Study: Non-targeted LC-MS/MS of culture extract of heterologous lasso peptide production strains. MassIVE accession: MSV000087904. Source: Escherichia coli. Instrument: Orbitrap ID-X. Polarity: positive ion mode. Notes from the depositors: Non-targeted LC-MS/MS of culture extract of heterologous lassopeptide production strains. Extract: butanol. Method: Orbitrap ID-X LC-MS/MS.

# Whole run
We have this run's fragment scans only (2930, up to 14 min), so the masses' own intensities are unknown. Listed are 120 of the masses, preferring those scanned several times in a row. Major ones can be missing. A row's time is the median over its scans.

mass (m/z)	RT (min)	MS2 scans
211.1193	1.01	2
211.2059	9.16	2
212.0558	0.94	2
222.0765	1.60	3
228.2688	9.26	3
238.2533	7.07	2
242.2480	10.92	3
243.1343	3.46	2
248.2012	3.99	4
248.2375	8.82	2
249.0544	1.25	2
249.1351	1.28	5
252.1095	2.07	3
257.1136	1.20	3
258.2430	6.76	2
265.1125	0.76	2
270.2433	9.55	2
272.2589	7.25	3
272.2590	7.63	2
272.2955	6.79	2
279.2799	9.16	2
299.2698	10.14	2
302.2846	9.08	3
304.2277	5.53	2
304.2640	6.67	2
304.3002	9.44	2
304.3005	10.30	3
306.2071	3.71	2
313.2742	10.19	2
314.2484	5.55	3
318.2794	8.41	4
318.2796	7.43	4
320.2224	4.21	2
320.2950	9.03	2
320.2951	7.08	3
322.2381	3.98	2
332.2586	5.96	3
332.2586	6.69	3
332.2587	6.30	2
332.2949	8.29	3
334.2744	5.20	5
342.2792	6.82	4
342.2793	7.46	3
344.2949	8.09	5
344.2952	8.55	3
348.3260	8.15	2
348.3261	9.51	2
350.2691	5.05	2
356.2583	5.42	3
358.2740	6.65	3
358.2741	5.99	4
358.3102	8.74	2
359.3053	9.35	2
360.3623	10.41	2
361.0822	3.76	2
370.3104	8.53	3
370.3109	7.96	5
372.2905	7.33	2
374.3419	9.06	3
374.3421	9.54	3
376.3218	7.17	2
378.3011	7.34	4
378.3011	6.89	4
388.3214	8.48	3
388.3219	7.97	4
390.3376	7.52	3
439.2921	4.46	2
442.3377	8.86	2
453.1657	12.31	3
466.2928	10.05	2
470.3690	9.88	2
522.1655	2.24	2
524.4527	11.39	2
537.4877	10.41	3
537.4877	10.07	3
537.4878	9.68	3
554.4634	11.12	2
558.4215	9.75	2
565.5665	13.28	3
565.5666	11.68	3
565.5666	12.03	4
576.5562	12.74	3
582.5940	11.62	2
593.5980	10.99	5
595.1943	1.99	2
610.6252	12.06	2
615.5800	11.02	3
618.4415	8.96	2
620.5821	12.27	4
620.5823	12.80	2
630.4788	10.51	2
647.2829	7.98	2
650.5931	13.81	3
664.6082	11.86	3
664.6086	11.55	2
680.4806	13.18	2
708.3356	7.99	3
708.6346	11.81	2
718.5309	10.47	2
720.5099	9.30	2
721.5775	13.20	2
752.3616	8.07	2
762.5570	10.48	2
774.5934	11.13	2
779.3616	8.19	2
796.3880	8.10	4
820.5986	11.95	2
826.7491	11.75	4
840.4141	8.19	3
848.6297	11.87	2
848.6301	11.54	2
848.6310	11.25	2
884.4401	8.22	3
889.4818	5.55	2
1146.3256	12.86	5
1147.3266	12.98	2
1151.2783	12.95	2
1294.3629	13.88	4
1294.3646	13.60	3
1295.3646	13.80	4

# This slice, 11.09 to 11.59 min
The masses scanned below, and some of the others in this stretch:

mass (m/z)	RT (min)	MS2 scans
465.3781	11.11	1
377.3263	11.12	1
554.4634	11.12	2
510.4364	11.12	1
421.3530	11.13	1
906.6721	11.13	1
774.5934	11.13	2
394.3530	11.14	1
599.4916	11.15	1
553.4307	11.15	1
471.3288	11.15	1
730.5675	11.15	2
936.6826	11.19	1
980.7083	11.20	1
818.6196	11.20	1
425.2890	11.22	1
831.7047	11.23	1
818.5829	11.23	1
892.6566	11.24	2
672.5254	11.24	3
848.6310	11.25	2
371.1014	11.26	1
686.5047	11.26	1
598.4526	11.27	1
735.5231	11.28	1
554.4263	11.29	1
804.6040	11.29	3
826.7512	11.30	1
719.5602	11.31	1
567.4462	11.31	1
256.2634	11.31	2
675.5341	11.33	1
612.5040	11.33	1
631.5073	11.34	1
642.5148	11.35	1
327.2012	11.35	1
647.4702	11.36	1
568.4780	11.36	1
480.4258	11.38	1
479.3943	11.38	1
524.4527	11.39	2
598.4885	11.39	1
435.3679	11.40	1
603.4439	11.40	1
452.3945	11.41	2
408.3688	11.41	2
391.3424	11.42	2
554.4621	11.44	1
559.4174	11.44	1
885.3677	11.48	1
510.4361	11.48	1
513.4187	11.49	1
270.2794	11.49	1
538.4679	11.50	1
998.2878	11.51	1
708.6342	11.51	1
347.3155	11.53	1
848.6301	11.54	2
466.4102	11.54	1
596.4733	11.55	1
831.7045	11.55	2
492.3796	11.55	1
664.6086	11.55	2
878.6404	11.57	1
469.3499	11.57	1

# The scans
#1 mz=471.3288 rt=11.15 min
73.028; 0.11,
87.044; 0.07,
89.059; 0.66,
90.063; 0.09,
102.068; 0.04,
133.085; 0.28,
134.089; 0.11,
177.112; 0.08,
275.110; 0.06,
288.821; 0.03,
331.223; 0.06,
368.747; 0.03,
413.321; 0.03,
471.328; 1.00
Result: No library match. No confident formula. By mass alone: 89.059 C4H9O2+, 87.044 C4H7O2+, 73.028 C3H5O2+. Often a marker: 89.059 (polyethylene glycol unit); isomers are possible.

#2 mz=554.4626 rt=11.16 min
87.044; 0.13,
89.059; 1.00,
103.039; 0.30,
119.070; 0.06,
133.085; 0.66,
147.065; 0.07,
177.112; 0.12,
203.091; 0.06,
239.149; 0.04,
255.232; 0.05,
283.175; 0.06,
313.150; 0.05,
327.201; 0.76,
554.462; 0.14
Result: Likely formula C29H60O8 ([M+NH4]+, ion C29H64NO8+). (p = 0.95).
Peak assignments:
- m/z 87.044 C4H7O2+
- m/z 103.039 C4H7O3+
- m/z 119.070 C5H11O3+
- m/z 147.065 C6H11O4+
- m/z 203.091 C9H15O5+
- m/z 239.149 C10H23O6+
- m/z 255.232 C16H31O2+
- m/z 283.175 C12H27O7+
- m/z 327.201 C14H31O8+
- m/z 554.462 precursor
Possible structures for C29H60O8 [M+NH4]+ (probability):
- 0.24 CCCCCCCCCCCCCCCOCCOCCOCCOCCOCCOCCOCCO
- 0.06 CCCCCCCCCCCCCC(C)OCCOCCOCCOCCOCCOCCOCCO (in silico)
- 0.70 other

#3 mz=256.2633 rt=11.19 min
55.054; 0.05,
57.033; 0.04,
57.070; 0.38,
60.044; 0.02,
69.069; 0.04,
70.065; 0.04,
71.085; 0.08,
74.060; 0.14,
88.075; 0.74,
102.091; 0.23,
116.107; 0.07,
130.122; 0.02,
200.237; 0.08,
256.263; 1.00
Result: [M+H]+, C16H33NO, CCCCCCCCCCCCCCCC(N)=O, Palmitamide [level 2] The spectrum does not place double bonds or branches. Class: Lipids and lipid-like molecules / Fatty Acyls.
Peak assignments:
- m/z 55.054 C4H7+
- m/z 57.070 C4H9+
- m/z 69.069 C5H9+
- m/z 71.085 C5H11+
- m/z 74.060 C3H8NO+
- m/z 88.075 C4H10NO+
- m/z 102.091 C5H12NO+
- m/z 116.107 C6H14NO+
- m/z 130.122 C7H16NO+
- m/z 256.263 precursor

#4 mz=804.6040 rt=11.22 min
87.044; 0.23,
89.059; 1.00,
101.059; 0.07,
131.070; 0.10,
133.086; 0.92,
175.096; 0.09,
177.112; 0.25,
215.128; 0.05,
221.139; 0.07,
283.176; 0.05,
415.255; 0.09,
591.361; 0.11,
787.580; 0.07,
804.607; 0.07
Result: Tentative composition C40H86NO14+. (p = 0.50). Class: Organooxygen compounds.
Peak assignments:
- m/z 87.044 C4H7O2+
- m/z 89.059 C4H9O2+
- m/z 101.059 C5H9O2+
- m/z 131.070 C6H11O3+
- m/z 133.086 C6H13O3+
- m/z 175.096 C8H15O4+
- m/z 177.112 C8H17O4+
- m/z 215.128 C11H19O4+
- m/z 221.139 C10H21O5+
- m/z 283.176 C12H27O7+
- m/z 804.607 precursor
Possible structures for C40H82O14 [M+NH4]+ (probability):
- 0.42 CCCCCCCCCCCCCCOCCOCCOCCOCCOCCOCCOCCOCCOCCOCCOCCOCCOCCO
- 0.58 other

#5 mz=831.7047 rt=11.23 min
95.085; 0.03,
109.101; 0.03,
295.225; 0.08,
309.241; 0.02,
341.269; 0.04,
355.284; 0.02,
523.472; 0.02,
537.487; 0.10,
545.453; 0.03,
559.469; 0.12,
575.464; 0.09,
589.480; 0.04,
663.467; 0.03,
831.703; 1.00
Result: Tentative composition C50H96NaO7+.
Peak assignments:
- m/z 95.085 C7H11+
- m/z 109.101 C8H13+
- m/z 295.225 C16H32NaO3+
- m/z 341.269 C20H37O4+
- m/z 355.284 C21H39O4+
- m/z 523.472 C33H63O4+
- m/z 537.487 C34H65O4+
- m/z 545.453 C33H62NaO4+
- m/z 559.469 C34H64NaO4+
- m/z 575.464 C34H64NaO5+
- m/z 589.480 C35H66NaO5+
- m/z 831.703 precursor

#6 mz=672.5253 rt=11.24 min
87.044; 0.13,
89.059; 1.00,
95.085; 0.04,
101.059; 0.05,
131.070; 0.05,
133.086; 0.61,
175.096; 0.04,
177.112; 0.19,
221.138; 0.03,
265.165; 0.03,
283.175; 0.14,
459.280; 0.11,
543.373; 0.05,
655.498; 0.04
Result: Likely formula C34H70O11 ([M+NH4]+, ion C34H74NO11+). (p = 0.91). Class: Organooxygen compounds.
Peak assignments:
- m/z 87.044 C4H7O2+
- m/z 89.059 C4H9O2+
- m/z 101.059 C5H9O2+
- m/z 131.070 C6H11O3+
- m/z 133.086 C6H13O3+
- m/z 177.112 C8H17O4+
- m/z 283.175 C12H27O7+
- m/z 459.280 C20H43O11+
- m/z 543.373 C26H55O11+
- m/z 655.498 C34H71O11+ (NH3 lost)
Possible structures for C34H70O11 [M+NH4]+ (probability):
- 0.28 CCCCCCCCCCCCCCOCCOCCOCCOCCOCCOCCOCCOCCOCCOCCO
- 0.05 CCCCCCCCCCCCC(C)OCCOCCOCCOCCOCCOCCOCCOCCOCCOCCO (in silico)
- 0.67 other

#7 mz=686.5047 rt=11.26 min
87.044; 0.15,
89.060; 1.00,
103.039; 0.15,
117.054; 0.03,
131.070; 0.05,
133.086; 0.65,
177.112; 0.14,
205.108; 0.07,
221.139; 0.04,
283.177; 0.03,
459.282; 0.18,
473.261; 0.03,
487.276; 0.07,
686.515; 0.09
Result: Likely formula C34H68O12 ([M+NH4]+, ion C34H72NO12+). (p = 0.98).
Peak assignments:
- m/z 87.044 C4H7O2+
- m/z 89.060 C4H9O2+
- m/z 103.039 C4H7O3+
- m/z 131.070 C6H11O3+
- m/z 133.086 C6H13O3+
- m/z 177.112 C8H17O4+
- m/z 205.108 C9H17O5+
- m/z 221.139 C10H21O5+
- m/z 487.276 C21H43O12+
Possible structures for C34H68O12 [M+NH4]+ (probability):
- 0.48 CCCCCCCCCCCCCC(=O)OCCOCCOCCOCCOCCOCCOCCOCCOCCOCCO
- 0.03 CCCCCCCCCCCCCCOCCOCCOCCOCCOCCOCCOCCOCCOCCOCC(=O)O
- 0.49 other

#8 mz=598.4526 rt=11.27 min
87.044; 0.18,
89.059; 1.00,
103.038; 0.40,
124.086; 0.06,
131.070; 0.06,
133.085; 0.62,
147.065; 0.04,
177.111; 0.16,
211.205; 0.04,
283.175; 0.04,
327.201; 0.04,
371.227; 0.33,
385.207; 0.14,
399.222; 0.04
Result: Likely formula C30H60O10 ([M+NH4]+, ion C30H64NO10+). (p = 0.98). Class: Carboxylic acids and derivatives.
Peak assignments:
- m/z 87.044 C4H7O2+
- m/z 89.059 C4H9O2+
- m/z 103.038 C4H7O3+
- m/z 131.070 C6H11O3+
- m/z 133.085 C6H13O3+
- m/z 147.065 C6H11O4+
- m/z 177.111 C8H17O4+
- m/z 327.201 C14H31O8+
- m/z 371.227 C16H35O9+
- m/z 385.207 C16H33O10+
- m/z 399.222 C17H35O10+

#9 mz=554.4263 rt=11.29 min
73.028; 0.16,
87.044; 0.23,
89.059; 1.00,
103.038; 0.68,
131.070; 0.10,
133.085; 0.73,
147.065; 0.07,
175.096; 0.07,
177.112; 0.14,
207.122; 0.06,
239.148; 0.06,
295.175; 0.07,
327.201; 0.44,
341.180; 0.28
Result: Likely formula C28H56O9 ([M+NH4]+, ion C28H60NO9+). (p = 0.95). Class: Carboxylic acids and derivatives.
Peak assignments:
- m/z 73.028 C3H5O2+
- m/z 87.044 C4H7O2+
- m/z 89.059 C4H9O2+
- m/z 103.038 C4H7O3+
- m/z 131.070 C6H11O3+
- m/z 133.085 C6H13O3+
- m/z 147.065 C6H11O4+
- m/z 175.096 C8H15O4+
- m/z 177.112 C8H17O4+
- m/z 207.122 C9H19O5+
- m/z 239.148 C10H23O6+
- m/z 295.175 C13H27O7+
- m/z 327.201 C14H31O8+
- m/z 341.180 C14H29O9+

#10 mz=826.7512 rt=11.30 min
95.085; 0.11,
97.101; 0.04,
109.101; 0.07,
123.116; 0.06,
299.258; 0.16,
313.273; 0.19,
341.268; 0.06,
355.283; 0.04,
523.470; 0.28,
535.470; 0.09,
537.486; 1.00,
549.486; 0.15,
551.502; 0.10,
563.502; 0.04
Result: Tentative composition C50H100NO7+.
Peak assignments:
- m/z 95.085 C7H11+
- m/z 97.101 C7H13+
- m/z 109.101 C8H13+
- m/z 123.116 C9H15+
- m/z 299.258 C18H35O3+
- m/z 313.273 C19H37O3+
- m/z 341.268 C20H37O4+
- m/z 523.470 C33H63O4+
- m/z 537.486 C34H65O4+
- m/z 551.502 C35H67O4+

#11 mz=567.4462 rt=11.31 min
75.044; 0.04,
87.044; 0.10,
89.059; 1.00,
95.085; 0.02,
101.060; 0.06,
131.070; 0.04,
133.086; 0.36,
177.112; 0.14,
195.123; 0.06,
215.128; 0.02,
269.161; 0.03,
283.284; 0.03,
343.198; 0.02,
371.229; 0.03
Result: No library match. Ranked ion formulas (unconfirmed): C30H63O9+, score 0.17. By mass alone: 133.086 C6H13O3+, 101.060 C5H9O2+, 89.059 C4H9O2+, 87.044 C4H7O2+. Often a marker: 133.086 (polyethylene glycol unit), 89.059 (polyethylene glycol unit); isomers are possible.

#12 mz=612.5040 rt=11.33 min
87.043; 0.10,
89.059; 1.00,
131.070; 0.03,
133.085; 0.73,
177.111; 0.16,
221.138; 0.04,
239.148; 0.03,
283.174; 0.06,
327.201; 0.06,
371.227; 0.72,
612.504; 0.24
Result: Likely formula C32H66O9 ([M+NH4]+, ion C32H70NO9+). (p = 0.95).
Peak assignments:
- m/z 87.043 C4H7O2+
- m/z 283.174 C12H27O7+
- m/z 327.201 C14H31O8+
- m/z 371.227 C16H35O9+
- m/z 612.504 precursor
Possible structures for C32H66O9 [M+NH4]+ (probability):
- 0.49 CCCCCCCCCCCCCCCCOCCOCCOCCOCCOCCOCCOCCOCCO
- 0.03 CCCCCCCCCCCCCCC(C)OCCOCCOCCOCCOCCOCCOCCOCCO (in silico)
- 0.48 other

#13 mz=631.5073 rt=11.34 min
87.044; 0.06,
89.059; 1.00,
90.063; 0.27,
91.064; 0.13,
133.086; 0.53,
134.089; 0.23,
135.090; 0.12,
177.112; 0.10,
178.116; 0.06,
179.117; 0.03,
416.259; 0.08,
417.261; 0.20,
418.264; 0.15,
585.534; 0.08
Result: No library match. No confident formula. By mass alone: 133.086 C6H13O3+, 89.059 C4H9O2+, 87.044 C4H7O2+. Often a marker: 133.086 (polyethylene glycol unit), 89.059 (polyethylene glycol unit); isomers are possible.

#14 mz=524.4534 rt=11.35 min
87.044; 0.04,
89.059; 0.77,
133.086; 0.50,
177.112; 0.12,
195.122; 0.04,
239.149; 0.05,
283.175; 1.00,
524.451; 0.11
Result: Likely formula C28H58O7 ([M+NH4]+, ion C28H62NO7+). (p = 0.94).
Peak assignments:
- m/z 87.044 C4H7O2+
- m/z 195.122 C8H19O5+
- m/z 239.149 C10H23O6+
- m/z 283.175 C12H27O7+
- m/z 524.451 precursor
Possible structures for C28H58O7 [M+NH4]+ (probability):
- 0.45 CCCCCCCCCCCCCCCCOCCOCCOCCOCCOCCOCCO
- 0.04 CCCCCCCCCCCCCCC(C)OCCOCCOCCOCCOCCOCCO (in silico)
- 0.51 other

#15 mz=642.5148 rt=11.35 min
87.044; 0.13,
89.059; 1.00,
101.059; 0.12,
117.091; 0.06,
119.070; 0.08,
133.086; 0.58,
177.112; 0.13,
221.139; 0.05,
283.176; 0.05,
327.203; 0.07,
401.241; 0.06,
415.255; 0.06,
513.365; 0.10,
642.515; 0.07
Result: Likely formula C33H68O10 ([M+NH4]+, ion C33H72NO10+). (p = 0.82).
Peak assignments:
- m/z 87.044 C4H7O2+
- m/z 89.059 C4H9O2+
- m/z 101.059 C5H9O2+
- m/z 117.091 C6H13O2+
- m/z 119.070 C5H11O3+
- m/z 133.086 C6H13O3+
- m/z 177.112 C8H17O4+
- m/z 221.139 C10H21O5+
- m/z 642.515 precursor

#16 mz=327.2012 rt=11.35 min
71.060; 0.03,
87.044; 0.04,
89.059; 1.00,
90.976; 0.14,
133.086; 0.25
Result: [M+H]+ of C14H30O8: heptaethylene glycol, OCCOCCOCCOCCOCCOCCOCCO. (p = 0.96).
Peak assignments:
- m/z 89.059 C4H9O2+ (piece *CCOCCO)
- m/z 133.086 C6H13O3+ (piece *CCOCCOCCO)
Possible structures for C14H30O8 [M+H]+ (probability):
- 0.96 heptaethylene glycol, OCCOCCOCCOCCOCCOCCOCCO
- 0.04 other

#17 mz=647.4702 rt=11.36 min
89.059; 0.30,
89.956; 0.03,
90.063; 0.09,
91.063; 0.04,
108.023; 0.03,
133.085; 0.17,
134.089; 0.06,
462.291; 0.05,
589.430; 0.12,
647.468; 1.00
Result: Elutes with scan 15, and together they fit one molecule, C33H68O10, as [M+NH4]+ there and [M+Na]+ here. The ion is then C33H68NaO10+.
Peak assignments:
- m/z 89.059 C4H9O2+
- m/z 133.085 C6H13O3+
- m/z 647.468 precursor

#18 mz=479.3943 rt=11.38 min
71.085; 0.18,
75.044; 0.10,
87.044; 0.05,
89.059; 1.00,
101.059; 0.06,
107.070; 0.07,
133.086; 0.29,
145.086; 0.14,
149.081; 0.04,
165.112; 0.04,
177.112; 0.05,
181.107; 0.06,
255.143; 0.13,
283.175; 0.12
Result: Likely formula C26H54O7 ([M+H]+, ion C26H55O7+). (p = 0.93). Class: Organooxygen compounds.
Peak assignments:
- m/z 71.085 C5H11+
- m/z 75.044 C3H7O2+
- m/z 87.044 C4H7O2+
- m/z 101.059 C5H9O2+
- m/z 107.070 C4H11O3+
- m/z 145.086 C7H13O3+
- m/z 181.107 C7H17O5+
- m/z 255.143 C10H23O7+
- m/z 283.175 C12H27O7+
Possible structures for C26H54O7 [M+H]+ (probability):
- 0.29 3,6,9,12,15,18-Hexaoxadotriacontan-1-ol, CCCCCCCCCCCCCCOCCOCCOCCOCCOCCOCCO
- 0.05 CCCCCCCCCCCCC(C)OCCOCCOCCOCCOCCOCCO (in silico)
- 0.66 other

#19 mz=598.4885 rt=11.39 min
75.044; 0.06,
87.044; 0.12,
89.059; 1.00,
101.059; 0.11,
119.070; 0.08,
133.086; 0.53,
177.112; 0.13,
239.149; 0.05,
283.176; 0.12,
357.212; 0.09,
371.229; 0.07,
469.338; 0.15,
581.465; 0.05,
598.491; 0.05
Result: Likely formula C31H64O9 ([M+NH4]+, ion C31H68NO9+). (p = 0.94). Class: Glycerolipids.
Peak assignments:
- m/z 75.044 C3H7O2+
- m/z 87.044 C4H7O2+
- m/z 101.059 C5H9O2+
- m/z 119.070 C5H11O3+
- m/z 239.149 C10H23O6+
- m/z 357.212 C15H33O9+
- m/z 469.338 C23H49O9+
- m/z 598.491 precursor

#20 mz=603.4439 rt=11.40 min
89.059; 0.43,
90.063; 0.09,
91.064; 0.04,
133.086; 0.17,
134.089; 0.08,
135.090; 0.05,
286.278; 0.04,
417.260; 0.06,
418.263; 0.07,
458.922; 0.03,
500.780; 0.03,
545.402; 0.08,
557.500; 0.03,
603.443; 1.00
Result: Comes out with scan 19, and together they fit one molecule, C31H64O9, as [M+NH4]+ there and [M+Na]+ here. That would make the ion C31H64NaO9+.
Peak assignments:
- m/z 545.402 C28H58NaO8+ (C3H6O lost)
- m/z 603.443 precursor

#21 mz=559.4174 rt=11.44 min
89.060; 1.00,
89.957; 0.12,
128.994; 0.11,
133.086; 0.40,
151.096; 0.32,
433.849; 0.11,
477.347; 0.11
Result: Likely formula C29H60O8 ([M+Na]+, ion C29H60NaO8+). Another ion of the same compound would help confirm this. (p = 0.82).
Peak assignments:
- m/z 151.096 C6H15O4+

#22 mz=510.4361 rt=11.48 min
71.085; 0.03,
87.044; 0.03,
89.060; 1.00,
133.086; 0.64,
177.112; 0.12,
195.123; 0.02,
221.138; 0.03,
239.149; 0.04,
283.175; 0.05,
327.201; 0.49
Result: Likely formula C27H56O7 ([M+NH4]+, ion C27H60NO7+). (p = 0.91).
Peak assignments:
- m/z 239.149 C10H23O6+
- m/z 283.175 C12H27O7+
Possible structures for C27H56O7 [M+NH4]+ (probability):
- 0.36 CCCCCCCCCCCCCCCOCCOCCOCCOCCOCCOCCO
- 0.07 CCCCCCCCCCCCCC(C)OCCOCCOCCOCCOCCOCCO (in silico)
- 0.57 other

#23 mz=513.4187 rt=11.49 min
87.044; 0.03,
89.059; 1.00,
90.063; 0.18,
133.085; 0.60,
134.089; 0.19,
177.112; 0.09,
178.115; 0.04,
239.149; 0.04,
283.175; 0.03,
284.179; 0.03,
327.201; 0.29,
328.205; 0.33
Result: Likely formula C26H54O8 ([M+NH4]+, ion C26H58NO8+). The selected precursor is its M+1 isotope peak. (p = 0.75)

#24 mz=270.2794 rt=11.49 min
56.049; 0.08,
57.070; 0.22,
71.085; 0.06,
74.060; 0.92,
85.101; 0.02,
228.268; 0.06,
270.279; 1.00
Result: Likely formula C17H35NO ([M+H]+, ion C17H36NO+). (p = 0.94). Class: Carboxylic acids and derivatives.
Peak assignments:
- m/z 56.049 C3H6N+
- m/z 57.070 C4H9+
- m/z 71.085 C5H11+
- m/z 74.060 C3H8NO+
- m/z 228.268 C15H34N+ (C2H2O lost)
- m/z 270.279 precursor
Possible structures for C17H35NO [M+H]+ (probability):
- 0.46 N-methyl-N-tetradecylacetamide, CCCCCCCCCCCCCCN(C)C(C)=O
- 0.54 other

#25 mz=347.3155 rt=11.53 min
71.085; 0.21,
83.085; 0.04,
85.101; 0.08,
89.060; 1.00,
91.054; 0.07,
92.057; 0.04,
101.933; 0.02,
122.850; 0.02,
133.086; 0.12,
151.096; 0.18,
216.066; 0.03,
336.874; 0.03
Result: [M+H]+ of C20H42O4; a weak lead is 2-[2-(2-tetradecoxyethoxy)ethoxy]ethanol, CCCCCCCCCCCCCCOCCOCCOCCO or something close to it. (p = 0.69). Class: Organooxygen compounds.
Peak assignments:
- m/z 71.085 C5H11+
- m/z 85.101 C6H13+
- m/z 91.054 C7H7+
- m/z 151.096 C6H15O4+

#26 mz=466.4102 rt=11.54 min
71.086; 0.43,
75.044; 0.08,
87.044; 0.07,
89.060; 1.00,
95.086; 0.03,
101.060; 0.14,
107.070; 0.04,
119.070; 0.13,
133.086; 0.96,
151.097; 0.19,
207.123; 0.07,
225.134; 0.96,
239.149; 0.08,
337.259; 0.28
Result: Likely formula C25H52O6 ([M+NH4]+, ion C25H56NO6+). (p = 0.94).
Peak assignments:
- m/z 71.086 C5H11+
- m/z 75.044 C3H7O2+
- m/z 87.044 C4H7O2+
- m/z 101.060 C5H9O2+
- m/z 107.070 C4H11O3+
- m/z 119.070 C5H11O3+
- m/z 151.097 C6H15O4+
- m/z 207.123 C9H19O5+
- m/z 225.134 C9H21O6+
- m/z 239.149 C10H23O6+
- m/z 337.259 C17H37O6+

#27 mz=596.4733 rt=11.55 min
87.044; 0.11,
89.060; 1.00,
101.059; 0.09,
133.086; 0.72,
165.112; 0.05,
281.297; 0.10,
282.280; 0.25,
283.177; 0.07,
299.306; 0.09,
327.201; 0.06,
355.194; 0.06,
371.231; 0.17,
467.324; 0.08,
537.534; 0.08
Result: Tentative composition C31H66NO9+. Another ion of the same compound would help confirm this. (p = 0.59).
Peak assignments:
- m/z 87.044 C4H7O2+
- m/z 101.059 C5H9O2+
- m/z 165.112 C7H17O4+
- m/z 327.201 C14H31O8+

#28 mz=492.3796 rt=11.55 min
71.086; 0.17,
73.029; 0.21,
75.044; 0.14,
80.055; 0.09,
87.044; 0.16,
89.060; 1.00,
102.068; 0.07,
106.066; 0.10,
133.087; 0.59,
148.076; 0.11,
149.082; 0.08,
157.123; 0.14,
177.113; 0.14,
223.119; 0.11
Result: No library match. No confident formula. By mass alone: 149.082 C7H9N4+, 106.066 C7H8N+, 89.060 C4H9O2+, 87.044 C4H7O2+, 75.044 C3H7O2+, 73.029 C3H5O2+, 71.086 C5H11+. Often a marker: 89.060 (polyethylene glycol unit); isomers are possible.

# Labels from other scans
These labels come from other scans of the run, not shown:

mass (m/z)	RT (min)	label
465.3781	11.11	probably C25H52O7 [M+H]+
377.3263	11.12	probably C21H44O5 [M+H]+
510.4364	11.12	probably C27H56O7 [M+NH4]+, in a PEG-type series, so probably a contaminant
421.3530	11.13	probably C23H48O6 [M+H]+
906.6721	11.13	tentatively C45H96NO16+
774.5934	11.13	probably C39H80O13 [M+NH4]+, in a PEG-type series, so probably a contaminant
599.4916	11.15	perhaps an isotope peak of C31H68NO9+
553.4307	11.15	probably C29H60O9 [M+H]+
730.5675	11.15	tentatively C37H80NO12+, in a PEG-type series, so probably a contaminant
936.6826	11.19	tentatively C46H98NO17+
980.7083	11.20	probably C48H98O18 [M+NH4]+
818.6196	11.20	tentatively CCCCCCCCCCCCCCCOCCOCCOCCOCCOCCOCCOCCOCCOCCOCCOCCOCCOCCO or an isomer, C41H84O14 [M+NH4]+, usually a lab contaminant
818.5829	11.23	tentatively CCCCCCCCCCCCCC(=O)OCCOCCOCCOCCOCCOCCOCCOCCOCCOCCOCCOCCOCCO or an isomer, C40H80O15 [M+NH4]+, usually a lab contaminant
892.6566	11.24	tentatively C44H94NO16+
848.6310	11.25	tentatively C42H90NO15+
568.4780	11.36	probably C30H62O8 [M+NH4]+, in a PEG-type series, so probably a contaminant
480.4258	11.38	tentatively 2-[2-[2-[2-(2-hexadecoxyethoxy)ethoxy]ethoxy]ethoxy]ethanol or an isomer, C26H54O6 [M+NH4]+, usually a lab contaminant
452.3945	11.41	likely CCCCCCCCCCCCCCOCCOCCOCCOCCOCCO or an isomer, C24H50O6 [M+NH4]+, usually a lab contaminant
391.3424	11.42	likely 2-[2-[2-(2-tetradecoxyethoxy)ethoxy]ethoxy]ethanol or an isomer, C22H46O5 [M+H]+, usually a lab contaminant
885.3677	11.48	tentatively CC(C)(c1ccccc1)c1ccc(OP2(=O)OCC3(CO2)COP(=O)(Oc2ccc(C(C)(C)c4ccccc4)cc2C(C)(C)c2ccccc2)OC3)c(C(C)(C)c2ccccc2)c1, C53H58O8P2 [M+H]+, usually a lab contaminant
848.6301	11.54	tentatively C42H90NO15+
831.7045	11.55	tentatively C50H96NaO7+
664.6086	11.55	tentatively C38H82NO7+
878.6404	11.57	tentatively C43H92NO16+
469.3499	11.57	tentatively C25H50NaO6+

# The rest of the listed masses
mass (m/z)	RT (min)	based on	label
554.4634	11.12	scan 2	probably C29H60O8 [M+NH4]+, in a PEG-type series, so probably a contaminant
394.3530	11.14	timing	probably [M+NH4]+ of the molecule that gives 377.3263 (C21H44O5)
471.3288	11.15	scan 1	no label
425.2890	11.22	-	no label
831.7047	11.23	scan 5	tentatively C50H96NaO7+
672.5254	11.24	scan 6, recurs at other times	probably C34H70O11 [M+NH4]+ (perhaps background, or a peak's tail)
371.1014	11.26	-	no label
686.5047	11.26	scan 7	probably C34H68O12 [M+NH4]+
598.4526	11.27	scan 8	probably C30H60O10 [M+NH4]+
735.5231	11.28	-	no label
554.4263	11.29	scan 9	probably C28H56O9 [M+NH4]+
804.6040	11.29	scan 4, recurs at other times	tentatively C40H86NO14+ (perhaps background, or a peak's tail)
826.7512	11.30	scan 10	tentatively C50H100NO7+
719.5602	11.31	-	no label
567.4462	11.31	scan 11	no label
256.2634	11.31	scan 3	putatively Palmitamide or an isomer, C16H33NO [M+H]+, usually a lab contaminant
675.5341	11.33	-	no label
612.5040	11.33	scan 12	probably C32H66O9 [M+NH4]+, in a PEG-type series, so probably a contaminant
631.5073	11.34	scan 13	no label
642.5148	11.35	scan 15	probably C33H68O10 [M+NH4]+, in a PEG-type series, so probably a contaminant
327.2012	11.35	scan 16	heptaethylene glycol, C14H30O8 [M+H]+, usually a lab contaminant
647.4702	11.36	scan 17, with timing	probably [M+Na]+ of the molecule that gives 642.5148 (C33H68O10), in a PEG-type series, so probably a contaminant
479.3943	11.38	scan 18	probably C26H54O7 [M+H]+
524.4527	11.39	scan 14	probably C28H58O7 [M+NH4]+, in a PEG-type series, so probably a contaminant
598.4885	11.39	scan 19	probably C31H64O9 [M+NH4]+, in a PEG-type series, so probably a contaminant
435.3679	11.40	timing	probably [M+H]+ of the molecule that gives 452.3945 (likely CCCCCCCCCCCCCCOCCOCCOCCOCCOCCO or an isomer), usually a lab contaminant
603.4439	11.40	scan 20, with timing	probably [M+Na]+ of the molecule that gives 598.4885 (C31H64O9), in a PEG-type series, so probably a contaminant
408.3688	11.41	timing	probably [M+NH4]+ of the molecule that gives 391.3424 (C22H46O5), usually a lab contaminant
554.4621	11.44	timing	probably [M+NH4]+ of the molecule that gives 559.4174 (C29H60O8)
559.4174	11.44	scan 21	probably C29H60O8 [M+Na]+
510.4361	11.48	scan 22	probably C27H56O7 [M+NH4]+, in a PEG-type series, so probably a contaminant
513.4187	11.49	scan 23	perhaps an isotope peak of C26H58NO8+
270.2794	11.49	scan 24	probably C17H35NO [M+H]+
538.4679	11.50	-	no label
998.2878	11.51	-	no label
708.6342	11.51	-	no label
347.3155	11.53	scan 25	tentatively 2-[2-(2-tetradecoxyethoxy)ethoxy]ethanol or an isomer, C20H42O4 [M+H]+, usually a lab contaminant
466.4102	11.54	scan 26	probably C25H52O6 [M+NH4]+, in a PEG-type series, so probably a contaminant
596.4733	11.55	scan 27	tentatively C31H66NO9+
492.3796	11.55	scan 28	no label

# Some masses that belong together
- At 11.12 min, 2 masses probably come from one molecule, C21H44O5: 377.3263 [M+H]+ and 394.3530 [M+NH4]+.
- At 11.35 min, 2 masses probably come from one molecule, C33H68O10, in a PEG-type series, so probably a contaminant: 642.5148 [M+NH4]+ and 647.4702 [M+Na]+.
- At 11.39 min, 2 masses probably come from one molecule, C31H64O9, in a PEG-type series, so probably a contaminant: 598.4885 [M+NH4]+ and 603.4439 [M+Na]+.
- At 11.41 min, 2 masses probably come from one molecule, likely CCCCCCCCCCCCCCOCCOCCOCCOCCOCCO or an isomer (C24H50O6), usually a lab contaminant: 452.3945 [M+NH4]+ and 435.3679 [M+H]+.
- At 11.42 min, 2 masses probably come from one molecule, likely 2-[2-[2-(2-tetradecoxyethoxy)ethoxy]ethoxy]ethanol or an isomer (C22H46O5), usually a lab contaminant: 391.3424 [M+H]+ and 408.3688 [M+NH4]+.
- At 11.44 min, 2 masses probably come from one molecule, C29H60O8: 559.4174 [M+Na]+ and 554.4621 [M+NH4]+.